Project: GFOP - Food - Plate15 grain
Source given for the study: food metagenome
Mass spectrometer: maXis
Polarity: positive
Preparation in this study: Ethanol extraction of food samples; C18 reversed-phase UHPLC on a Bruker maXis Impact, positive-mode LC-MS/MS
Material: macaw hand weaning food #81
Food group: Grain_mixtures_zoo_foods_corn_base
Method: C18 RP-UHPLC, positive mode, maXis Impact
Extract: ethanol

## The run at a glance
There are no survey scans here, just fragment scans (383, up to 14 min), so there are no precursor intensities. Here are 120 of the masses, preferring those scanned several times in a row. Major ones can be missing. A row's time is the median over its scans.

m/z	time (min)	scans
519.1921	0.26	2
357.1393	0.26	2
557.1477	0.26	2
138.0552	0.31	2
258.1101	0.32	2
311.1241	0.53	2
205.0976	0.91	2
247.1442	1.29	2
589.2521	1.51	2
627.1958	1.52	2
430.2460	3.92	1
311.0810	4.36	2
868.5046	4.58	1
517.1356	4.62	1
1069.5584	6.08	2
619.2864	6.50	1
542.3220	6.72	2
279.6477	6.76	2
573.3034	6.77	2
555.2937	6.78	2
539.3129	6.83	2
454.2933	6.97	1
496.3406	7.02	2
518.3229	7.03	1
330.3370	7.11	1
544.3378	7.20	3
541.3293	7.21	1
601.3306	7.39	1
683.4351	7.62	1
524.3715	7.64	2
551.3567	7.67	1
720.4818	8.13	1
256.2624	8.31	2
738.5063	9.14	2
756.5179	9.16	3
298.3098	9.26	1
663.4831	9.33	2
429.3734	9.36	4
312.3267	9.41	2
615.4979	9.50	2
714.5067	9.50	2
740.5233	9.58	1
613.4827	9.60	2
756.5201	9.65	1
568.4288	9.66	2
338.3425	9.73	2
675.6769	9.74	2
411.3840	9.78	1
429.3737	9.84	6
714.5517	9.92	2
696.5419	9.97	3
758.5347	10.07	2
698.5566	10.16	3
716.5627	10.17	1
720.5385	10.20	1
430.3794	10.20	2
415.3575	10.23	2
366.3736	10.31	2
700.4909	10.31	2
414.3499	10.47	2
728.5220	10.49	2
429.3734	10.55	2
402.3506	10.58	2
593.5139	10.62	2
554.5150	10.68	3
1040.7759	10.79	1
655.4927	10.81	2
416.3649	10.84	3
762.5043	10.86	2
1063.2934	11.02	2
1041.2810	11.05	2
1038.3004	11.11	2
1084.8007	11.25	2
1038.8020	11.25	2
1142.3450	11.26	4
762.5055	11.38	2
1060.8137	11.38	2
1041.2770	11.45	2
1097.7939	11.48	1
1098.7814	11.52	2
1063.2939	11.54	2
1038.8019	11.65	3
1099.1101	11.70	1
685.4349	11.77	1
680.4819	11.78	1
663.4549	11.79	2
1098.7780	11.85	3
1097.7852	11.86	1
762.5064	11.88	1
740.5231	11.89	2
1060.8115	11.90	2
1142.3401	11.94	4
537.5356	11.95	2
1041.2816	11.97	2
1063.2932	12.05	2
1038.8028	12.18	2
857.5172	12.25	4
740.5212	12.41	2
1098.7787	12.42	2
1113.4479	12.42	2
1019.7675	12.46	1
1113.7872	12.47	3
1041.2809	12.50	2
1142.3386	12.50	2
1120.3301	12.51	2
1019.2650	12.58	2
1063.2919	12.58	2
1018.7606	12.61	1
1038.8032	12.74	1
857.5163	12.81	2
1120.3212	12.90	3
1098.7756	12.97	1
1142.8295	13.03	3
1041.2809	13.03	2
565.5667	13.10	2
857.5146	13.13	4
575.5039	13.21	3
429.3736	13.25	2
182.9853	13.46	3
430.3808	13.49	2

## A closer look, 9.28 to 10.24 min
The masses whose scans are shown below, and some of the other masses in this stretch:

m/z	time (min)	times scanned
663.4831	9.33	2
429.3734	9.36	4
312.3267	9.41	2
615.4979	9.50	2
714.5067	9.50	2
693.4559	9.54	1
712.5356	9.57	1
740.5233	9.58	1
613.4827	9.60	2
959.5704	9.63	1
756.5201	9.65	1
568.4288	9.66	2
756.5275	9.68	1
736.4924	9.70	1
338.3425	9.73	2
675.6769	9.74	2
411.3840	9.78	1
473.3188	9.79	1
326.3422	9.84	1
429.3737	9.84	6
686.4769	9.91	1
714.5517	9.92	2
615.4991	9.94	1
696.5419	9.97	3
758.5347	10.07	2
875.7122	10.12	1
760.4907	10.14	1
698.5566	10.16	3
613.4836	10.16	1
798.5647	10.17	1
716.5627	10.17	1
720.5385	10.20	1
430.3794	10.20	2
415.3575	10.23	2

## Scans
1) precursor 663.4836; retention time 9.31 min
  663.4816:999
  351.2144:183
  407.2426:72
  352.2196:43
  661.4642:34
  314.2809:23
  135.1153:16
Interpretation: Ion C37H68NaO8+, likely [M+Na]+ of C37H68O8; structure open.
Peak formulas, by exact mass:
- 351.2144 = C18H32NaO5+
- 407.2426 = C21H36NaO6+
- 663.4816 = C37H68NaO8+ (precursor)

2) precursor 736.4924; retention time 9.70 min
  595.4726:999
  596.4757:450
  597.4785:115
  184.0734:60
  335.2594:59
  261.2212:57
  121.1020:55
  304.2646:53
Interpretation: The ion is C41H71NO8P+.

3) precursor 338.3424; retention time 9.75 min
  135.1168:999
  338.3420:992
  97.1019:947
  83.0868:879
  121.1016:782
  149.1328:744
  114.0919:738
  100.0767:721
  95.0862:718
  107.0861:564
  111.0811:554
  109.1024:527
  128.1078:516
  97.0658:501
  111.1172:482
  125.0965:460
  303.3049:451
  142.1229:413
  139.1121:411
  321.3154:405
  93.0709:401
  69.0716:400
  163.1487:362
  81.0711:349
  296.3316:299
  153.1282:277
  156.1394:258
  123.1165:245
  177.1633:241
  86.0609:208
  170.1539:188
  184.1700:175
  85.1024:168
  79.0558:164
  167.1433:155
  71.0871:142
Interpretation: The ion is C22H44NO+. Likely class: Fatty Acyls.
Peak formulas, by exact mass:
- 81.0711 = C6H9+
- 85.1024 = C6H13+
- 86.0609 = C4H8NO+
- 93.0709 = C7H9+
- 95.0862 = C7H11+
- 97.0658 = C6H9O+
- 97.1019 = C7H13+
- 100.0767 = C5H10NO+
- 107.0861 = C8H11+
- 109.1024 = C8H13+
- 111.0811 = C7H11O+
- 111.1172 = C8H15+
- 114.0919 = C6H12NO+
- 121.1016 = C9H13+
- 123.1165 = C9H15+
- 125.0965 = C8H13O+
- 128.1078 = C7H14NO+
- 135.1168 = C10H15+
- 139.1121 = C9H15O+ (loss of C13H29N)
- 142.1229 = C8H16NO+ (loss of C14H28)
- 149.1328 = C11H17+
- 153.1282 = C10H17O+ (loss of C12H27N)
- 156.1394 = C9H18NO+ (loss of C13H26)
- 163.1487 = C12H19+
- 167.1433 = C11H19O+ (loss of C11H25N)
- 170.1539 = C10H20NO+ (loss of C12H24)
- 184.1700 = C11H22NO+ (loss of C11H22)
- 296.3316 = C20H42N+ (loss of C2H2O)
- 303.3049 = C22H39+ (loss of H2O + NH3)
- 321.3154 = C22H41O+ (loss of NH3)
- 338.3420 = C22H44NO+ (precursor)

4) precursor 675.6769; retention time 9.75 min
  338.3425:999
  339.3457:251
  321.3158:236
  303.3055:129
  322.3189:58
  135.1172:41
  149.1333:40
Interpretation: The ion is C44H87N2O2+. Likely class: Fatty Acyls.
Peak formulas, by exact mass:
- 135.1172 = C10H15+
- 149.1333 = C11H17+
- 303.3055 = C22H39+
- 321.3158 = C22H41O+
- 338.3425 = C22H44NO+

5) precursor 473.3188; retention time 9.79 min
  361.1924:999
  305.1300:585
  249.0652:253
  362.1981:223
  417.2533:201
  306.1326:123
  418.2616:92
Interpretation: Ion C29H46O3P+, likely [M+H]+ of C29H45O3P; structure open. Likely class: Benzene and substituted derivatives.
Candidates for C29H45O3P [M+H]+, with the chance of each:
- CC(C)(C)c1ccc(OP(C)(=O)Oc2ccc(C(C)(C)C)cc2C(C)(C)C)c(C(C)(C)C)c1, p=25%
- bis(2,4-ditert-butylphenyl) methyl phosphite, COP(Oc1ccc(C(C)(C)C)cc1C(C)(C)C)Oc1ccc(C(C)(C)C)cc1C(C)(C)C, p=14%
- Cc1cc(C(C)(C)C)c(OP(O)Oc2ccc(C(C)(C)C)cc2C(C)(C)C)c(C(C)(C)C)c1, p=11%
- something else, p=50%
Peak formulas, by exact mass:
- 305.1300 = C17H22O3P+ (loss of C12H24)
- 361.1924 = C21H30O3P+ (loss of C8H16)

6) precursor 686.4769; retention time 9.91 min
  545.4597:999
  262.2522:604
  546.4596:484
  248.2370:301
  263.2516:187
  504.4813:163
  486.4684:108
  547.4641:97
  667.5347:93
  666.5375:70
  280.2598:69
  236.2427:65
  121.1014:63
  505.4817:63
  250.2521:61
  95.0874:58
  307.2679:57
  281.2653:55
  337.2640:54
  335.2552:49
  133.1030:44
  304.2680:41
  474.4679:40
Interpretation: [M+H]+ of PE 32:3, C37H68NO8P (rule-based lipid annotation).
Peak formulas, by exact mass:
- 121.1014 = C9H13+
- 248.2370 = C17H30N+
- 474.4679 = C32H60NO+
- 486.4684 = C33H60NO+
- 504.4813 = C33H62NO2+ (loss of C4H7O6P)
- 545.4597 = C35H61O4+ (loss of C2H8NO4P)

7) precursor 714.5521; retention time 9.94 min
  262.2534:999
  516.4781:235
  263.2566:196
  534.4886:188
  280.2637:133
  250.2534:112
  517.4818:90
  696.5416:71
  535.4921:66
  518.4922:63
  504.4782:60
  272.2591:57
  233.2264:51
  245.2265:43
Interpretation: Tentatively the lipid HexCer 34:2;O3 (C40H75NO9, [M+H]+).
Peak formulas, by exact mass:
- 233.2264 = C17H29+
- 245.2265 = C18H29+
- 250.2534 = C17H32N+
- 262.2534 = C18H32N+
- 272.2591 = C16H34NO2+
- 280.2637 = C18H34NO+
- 504.4782 = C33H62NO2+
- 516.4781 = C34H62NO2+ (loss of C6H14O7)
- 518.4922 = C34H64NO2+ (loss of C6H12O7)
- 534.4886 = C34H64NO3+ (loss of C6H12O6)
- 696.5416 = C40H74NO8+ (loss of H2O)

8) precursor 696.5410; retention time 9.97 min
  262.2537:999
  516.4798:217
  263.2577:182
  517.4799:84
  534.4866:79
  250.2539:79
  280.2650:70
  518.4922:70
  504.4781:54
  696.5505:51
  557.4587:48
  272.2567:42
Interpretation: Elutes with scan 7, and the two masses fit one molecule, C40H75NO9, as [M+H]+ there and [M+H-H2O]+ here. So this ion is probably C40H74NO8+.
Peak formulas, by exact mass:
- 250.2539 = C17H32N+
- 262.2537 = C18H32N+
- 280.2650 = C18H34NO+
- 504.4781 = C33H62NO2+ (loss of C7H12O6)
- 516.4798 = C34H62NO2+ (loss of C6H12O6)
- 517.4799 = C38H61+
- 518.4922 = C34H64NO2+ (loss of C6H10O6)
- 696.5505 = C40H74NO8+ (precursor)

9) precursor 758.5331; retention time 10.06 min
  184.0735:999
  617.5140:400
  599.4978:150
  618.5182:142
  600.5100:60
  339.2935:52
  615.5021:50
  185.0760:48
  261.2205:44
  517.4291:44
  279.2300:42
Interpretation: Ion formula probably C41H77NO9P+. Likely class: Glycerophospholipids.
Peak formulas, by exact mass:
- 184.0735 = C5H15NO4P+
- 517.4291 = C33H57O4+
- 615.5021 = C39H67O5+
- 617.5140 = C39H69O5+ (loss of C2H8NO4P)

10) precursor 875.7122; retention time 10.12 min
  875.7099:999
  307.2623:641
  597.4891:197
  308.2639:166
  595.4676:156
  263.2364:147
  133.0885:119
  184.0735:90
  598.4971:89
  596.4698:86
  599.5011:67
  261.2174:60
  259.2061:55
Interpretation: Ion formula probably C57H95O6+.

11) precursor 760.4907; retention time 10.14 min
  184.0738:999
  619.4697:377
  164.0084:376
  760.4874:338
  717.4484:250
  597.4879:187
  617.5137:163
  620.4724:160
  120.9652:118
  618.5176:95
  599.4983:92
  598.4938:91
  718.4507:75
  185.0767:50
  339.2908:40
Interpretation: The ion is C41H72NNaO8P+. Likely class: Glycerophospholipids.
Peak formulas, by exact mass:
- 164.0084 = C2H8NNaO4P+
- 339.2908 = C21H39O3+
- 717.4484 = C39H67NaO8P+ (loss of C2H5N)
- 760.4874 = C41H72NNaO8P+ (precursor)

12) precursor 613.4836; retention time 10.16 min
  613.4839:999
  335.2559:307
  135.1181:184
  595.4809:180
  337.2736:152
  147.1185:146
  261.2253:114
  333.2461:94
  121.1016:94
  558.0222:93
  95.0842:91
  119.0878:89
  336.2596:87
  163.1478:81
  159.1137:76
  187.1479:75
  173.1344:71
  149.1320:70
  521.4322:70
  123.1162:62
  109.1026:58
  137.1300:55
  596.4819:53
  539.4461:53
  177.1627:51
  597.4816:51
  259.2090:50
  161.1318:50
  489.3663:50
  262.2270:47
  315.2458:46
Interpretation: Fragments with one fitting formula: 163.1478 C12H19+, 135.1181 C10H15+, 121.1016 C9H13+.

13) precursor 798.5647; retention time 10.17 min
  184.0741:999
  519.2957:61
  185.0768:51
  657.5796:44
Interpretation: Ion C44H81NO9P+, likely [M+H]+ of C44H80NO9P; structure open. Likely class: Glycerophospholipids.
Peak formulas, by exact mass:
- 184.0741 = C5H15NO4P+

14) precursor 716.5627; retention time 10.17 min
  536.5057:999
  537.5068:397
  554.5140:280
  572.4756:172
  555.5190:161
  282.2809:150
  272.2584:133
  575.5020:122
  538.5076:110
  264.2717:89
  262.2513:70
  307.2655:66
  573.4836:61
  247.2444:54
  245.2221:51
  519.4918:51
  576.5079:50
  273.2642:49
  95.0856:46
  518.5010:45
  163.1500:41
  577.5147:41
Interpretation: Ion C40H78NO9+, likely [M+H]+ of C40H77NO9; structure open. Likely class: Sphingolipids.
Peak formulas, by exact mass:
- 95.0856 = C7H11+
- 272.2584 = C16H34NO2+
- 282.2809 = C18H36NO+
- 307.2655 = C20H35O2+
- 519.4918 = C38H63+
- 536.5057 = C34H66NO3+ (loss of C6H12O6)
- 554.5140 = C34H68NO4+ (loss of C6H10O5)
- 575.5020 = C37H67O4+

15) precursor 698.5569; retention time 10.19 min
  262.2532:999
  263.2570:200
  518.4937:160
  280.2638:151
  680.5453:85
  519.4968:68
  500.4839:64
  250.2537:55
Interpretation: Ion C40H76NO8+, likely [M+H]+ of C40H75NO8; structure open. Likely class: Sphingolipids.
Peak formulas, by exact mass:
- 250.2537 = C17H32N+
- 262.2532 = C18H32N+
- 280.2638 = C18H34NO+
- 500.4839 = C34H62NO+ (loss of C6H14O7)
- 518.4937 = C34H64NO2+ (loss of C6H12O6)
- 680.5453 = C40H74NO7+ (loss of H2O)

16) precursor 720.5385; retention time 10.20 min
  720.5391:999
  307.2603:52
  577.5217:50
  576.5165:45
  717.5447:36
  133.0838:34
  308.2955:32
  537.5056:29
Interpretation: Comes out with scan 15, and together they fit one molecule, C40H75NO8, as [M+H]+ there and [M+Na]+ here. [M+Na]+ of HexCer 34:2;O2, C40H75NO8. Another ion of the same compound would help confirm this.
Peak formulas, by exact mass:
- 307.2603 = C18H36NaO2+
- 308.2955 = C20H38NO+
- 537.5056 = C38H65O+
- 577.5217 = C37H69O4+ (loss of C3H6NNaO4)
- 720.5391 = C40H75NNaO8+ (precursor)

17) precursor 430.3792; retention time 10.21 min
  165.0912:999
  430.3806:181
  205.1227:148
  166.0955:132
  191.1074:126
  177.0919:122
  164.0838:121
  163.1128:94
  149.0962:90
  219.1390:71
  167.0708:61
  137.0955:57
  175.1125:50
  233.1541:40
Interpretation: Ion formula probably C29H49O2+. The selected precursor is its M+1 isotope peak.

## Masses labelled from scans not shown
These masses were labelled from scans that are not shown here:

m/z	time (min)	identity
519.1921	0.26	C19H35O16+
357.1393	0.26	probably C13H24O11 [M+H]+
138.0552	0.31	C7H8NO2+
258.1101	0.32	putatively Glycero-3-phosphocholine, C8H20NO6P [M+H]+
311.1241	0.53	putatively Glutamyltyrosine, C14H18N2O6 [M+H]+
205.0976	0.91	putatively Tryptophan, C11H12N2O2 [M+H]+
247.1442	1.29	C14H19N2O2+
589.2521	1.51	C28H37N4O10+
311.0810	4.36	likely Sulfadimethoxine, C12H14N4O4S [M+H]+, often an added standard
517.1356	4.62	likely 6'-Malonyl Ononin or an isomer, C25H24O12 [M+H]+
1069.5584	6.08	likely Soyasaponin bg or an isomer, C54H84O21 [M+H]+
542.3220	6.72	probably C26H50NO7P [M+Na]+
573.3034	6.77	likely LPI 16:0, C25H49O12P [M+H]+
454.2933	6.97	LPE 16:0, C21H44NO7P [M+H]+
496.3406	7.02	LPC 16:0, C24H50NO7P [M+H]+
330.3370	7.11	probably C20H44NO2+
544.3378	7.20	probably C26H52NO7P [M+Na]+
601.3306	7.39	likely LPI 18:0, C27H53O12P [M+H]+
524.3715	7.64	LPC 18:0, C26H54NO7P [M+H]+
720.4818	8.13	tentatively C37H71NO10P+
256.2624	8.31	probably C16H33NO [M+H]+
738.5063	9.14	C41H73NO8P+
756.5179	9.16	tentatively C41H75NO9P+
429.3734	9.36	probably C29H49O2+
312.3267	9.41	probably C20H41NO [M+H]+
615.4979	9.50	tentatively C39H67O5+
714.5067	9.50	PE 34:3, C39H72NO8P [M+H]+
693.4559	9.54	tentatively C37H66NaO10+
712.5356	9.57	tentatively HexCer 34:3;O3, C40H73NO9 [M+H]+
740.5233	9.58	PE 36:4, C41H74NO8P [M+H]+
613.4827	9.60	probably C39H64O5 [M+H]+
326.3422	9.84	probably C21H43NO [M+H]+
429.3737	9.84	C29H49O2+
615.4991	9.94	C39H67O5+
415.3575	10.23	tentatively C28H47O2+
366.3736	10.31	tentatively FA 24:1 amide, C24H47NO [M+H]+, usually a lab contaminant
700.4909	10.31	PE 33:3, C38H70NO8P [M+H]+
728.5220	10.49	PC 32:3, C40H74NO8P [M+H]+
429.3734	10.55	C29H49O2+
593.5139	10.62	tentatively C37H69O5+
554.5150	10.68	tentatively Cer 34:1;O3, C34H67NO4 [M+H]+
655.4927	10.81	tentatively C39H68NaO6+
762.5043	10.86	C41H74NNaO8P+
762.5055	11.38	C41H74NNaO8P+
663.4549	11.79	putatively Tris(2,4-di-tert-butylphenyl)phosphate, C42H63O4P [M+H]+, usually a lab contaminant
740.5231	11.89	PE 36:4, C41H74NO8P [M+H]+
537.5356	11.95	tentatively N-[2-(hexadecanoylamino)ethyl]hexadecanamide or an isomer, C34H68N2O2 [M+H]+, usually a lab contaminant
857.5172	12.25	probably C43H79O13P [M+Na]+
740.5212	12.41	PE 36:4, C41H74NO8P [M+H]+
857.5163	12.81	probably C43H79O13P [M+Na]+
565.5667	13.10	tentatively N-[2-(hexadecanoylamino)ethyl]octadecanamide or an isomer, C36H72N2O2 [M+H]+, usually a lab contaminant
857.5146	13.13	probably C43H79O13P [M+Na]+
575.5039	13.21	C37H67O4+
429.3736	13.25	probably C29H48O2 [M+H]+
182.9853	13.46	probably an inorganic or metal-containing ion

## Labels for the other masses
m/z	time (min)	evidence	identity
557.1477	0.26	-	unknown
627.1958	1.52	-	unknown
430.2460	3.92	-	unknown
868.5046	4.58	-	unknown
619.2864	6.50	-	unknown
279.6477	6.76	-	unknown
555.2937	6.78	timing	probably [M+H-H2O]+ of the molecule that gives 573.3034 (likely LPI 16:0)
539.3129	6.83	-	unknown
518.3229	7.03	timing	probably [M+Na]+ of the molecule that gives 496.3406 (LPC 16:0)
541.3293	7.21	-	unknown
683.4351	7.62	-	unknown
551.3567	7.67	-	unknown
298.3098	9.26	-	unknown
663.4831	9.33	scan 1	probably C37H68O8 [M+Na]+
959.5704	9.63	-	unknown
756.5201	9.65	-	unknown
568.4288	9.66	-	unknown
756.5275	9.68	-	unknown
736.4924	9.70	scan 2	probably C41H71NO8P+
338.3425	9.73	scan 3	C22H44NO+
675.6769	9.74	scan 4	C44H87N2O2+
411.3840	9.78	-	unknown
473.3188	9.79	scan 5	probably C29H45O3P [M+H]+
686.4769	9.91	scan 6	PE 32:3, C37H68NO8P [M+H]+
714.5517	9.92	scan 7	tentatively HexCer 34:2;O3, C40H75NO9 [M+H]+
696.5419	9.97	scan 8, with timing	probably [M+H-H2O]+ of the molecule that gives 714.5517 (tentatively HexCer 34:2;O3)
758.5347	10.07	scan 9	tentatively C41H77NO9P+
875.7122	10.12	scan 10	tentatively C57H95O6+
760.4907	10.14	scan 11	C41H72NNaO8P+
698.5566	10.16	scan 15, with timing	probably [M+H]+ of the molecule that gives 720.5385 (likely HexCer 34:2;O2)
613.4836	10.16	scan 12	unknown
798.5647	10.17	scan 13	probably C44H80NO9P [M+H]+
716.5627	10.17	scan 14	probably C40H77NO9 [M+H]+
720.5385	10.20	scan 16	likely HexCer 34:2;O2, C40H75NO8 [M+Na]+
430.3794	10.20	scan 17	perhaps an isotope peak of C29H49O2+
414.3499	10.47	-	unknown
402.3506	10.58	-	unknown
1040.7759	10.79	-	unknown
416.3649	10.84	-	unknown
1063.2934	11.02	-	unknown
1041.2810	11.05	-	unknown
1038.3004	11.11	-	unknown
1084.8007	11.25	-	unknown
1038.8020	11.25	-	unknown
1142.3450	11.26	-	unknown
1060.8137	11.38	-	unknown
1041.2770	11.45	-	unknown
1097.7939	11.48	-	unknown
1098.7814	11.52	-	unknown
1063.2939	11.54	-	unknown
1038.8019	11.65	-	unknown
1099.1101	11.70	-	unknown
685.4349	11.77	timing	probably [M+Na]+ of the molecule that gives 663.4549 (putatively Tris(2,4-di-tert-butylphenyl)phosphate), usually a lab contaminant
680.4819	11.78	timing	probably [M+NH4]+ of the molecule that gives 663.4549 (putatively Tris(2,4-di-tert-butylphenyl)phosphate), usually a lab contaminant
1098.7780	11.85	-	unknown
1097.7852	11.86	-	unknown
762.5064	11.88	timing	probably [M+Na]+ of the molecule that gives 740.5231 (PE 36:4)
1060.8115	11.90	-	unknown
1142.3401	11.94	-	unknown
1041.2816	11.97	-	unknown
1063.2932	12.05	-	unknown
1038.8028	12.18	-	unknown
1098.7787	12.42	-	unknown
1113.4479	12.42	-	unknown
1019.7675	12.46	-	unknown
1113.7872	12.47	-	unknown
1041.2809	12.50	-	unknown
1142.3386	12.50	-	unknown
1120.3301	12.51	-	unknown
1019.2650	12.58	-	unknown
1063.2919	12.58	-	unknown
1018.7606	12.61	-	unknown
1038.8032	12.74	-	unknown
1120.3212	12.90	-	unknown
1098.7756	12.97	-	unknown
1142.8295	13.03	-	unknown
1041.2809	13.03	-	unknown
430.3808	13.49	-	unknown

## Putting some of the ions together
- At 6.77 min, 2 masses probably come from one molecule, likely LPI 16:0 (C25H49O12P): 573.3034 [M+H]+ and 555.2937 [M+H-H2O]+.
- At 7.02 min, 2 masses probably come from one molecule, LPC 16:0 (C24H50NO7P): 496.3406 [M+H]+ and 518.3229 [M+Na]+.
- At 9.92 min, 2 masses probably come from one molecule, tentatively HexCer 34:2;O3 (C40H75NO9): 714.5517 [M+H]+ and 696.5419 [M+H-H2O]+.
- At 10.20 min, 2 masses probably come from one molecule, likely HexCer 34:2;O2 (C40H75NO8): 720.5385 [M+Na]+ and 698.5566 [M+H]+.
- At 11.79 min, 3 masses probably come from one molecule, putatively Tris(2,4-di-tert-butylphenyl)phosphate (C42H63O4P), usually a lab contaminant: 663.4549 [M+H]+, 685.4349 [M+Na]+ and 680.4819 [M+NH4]+.
- At 11.89 min, 2 masses probably come from one molecule, PE 36:4 (C41H74NO8P): 740.5231 [M+H]+ and 762.5064 [M+Na]+.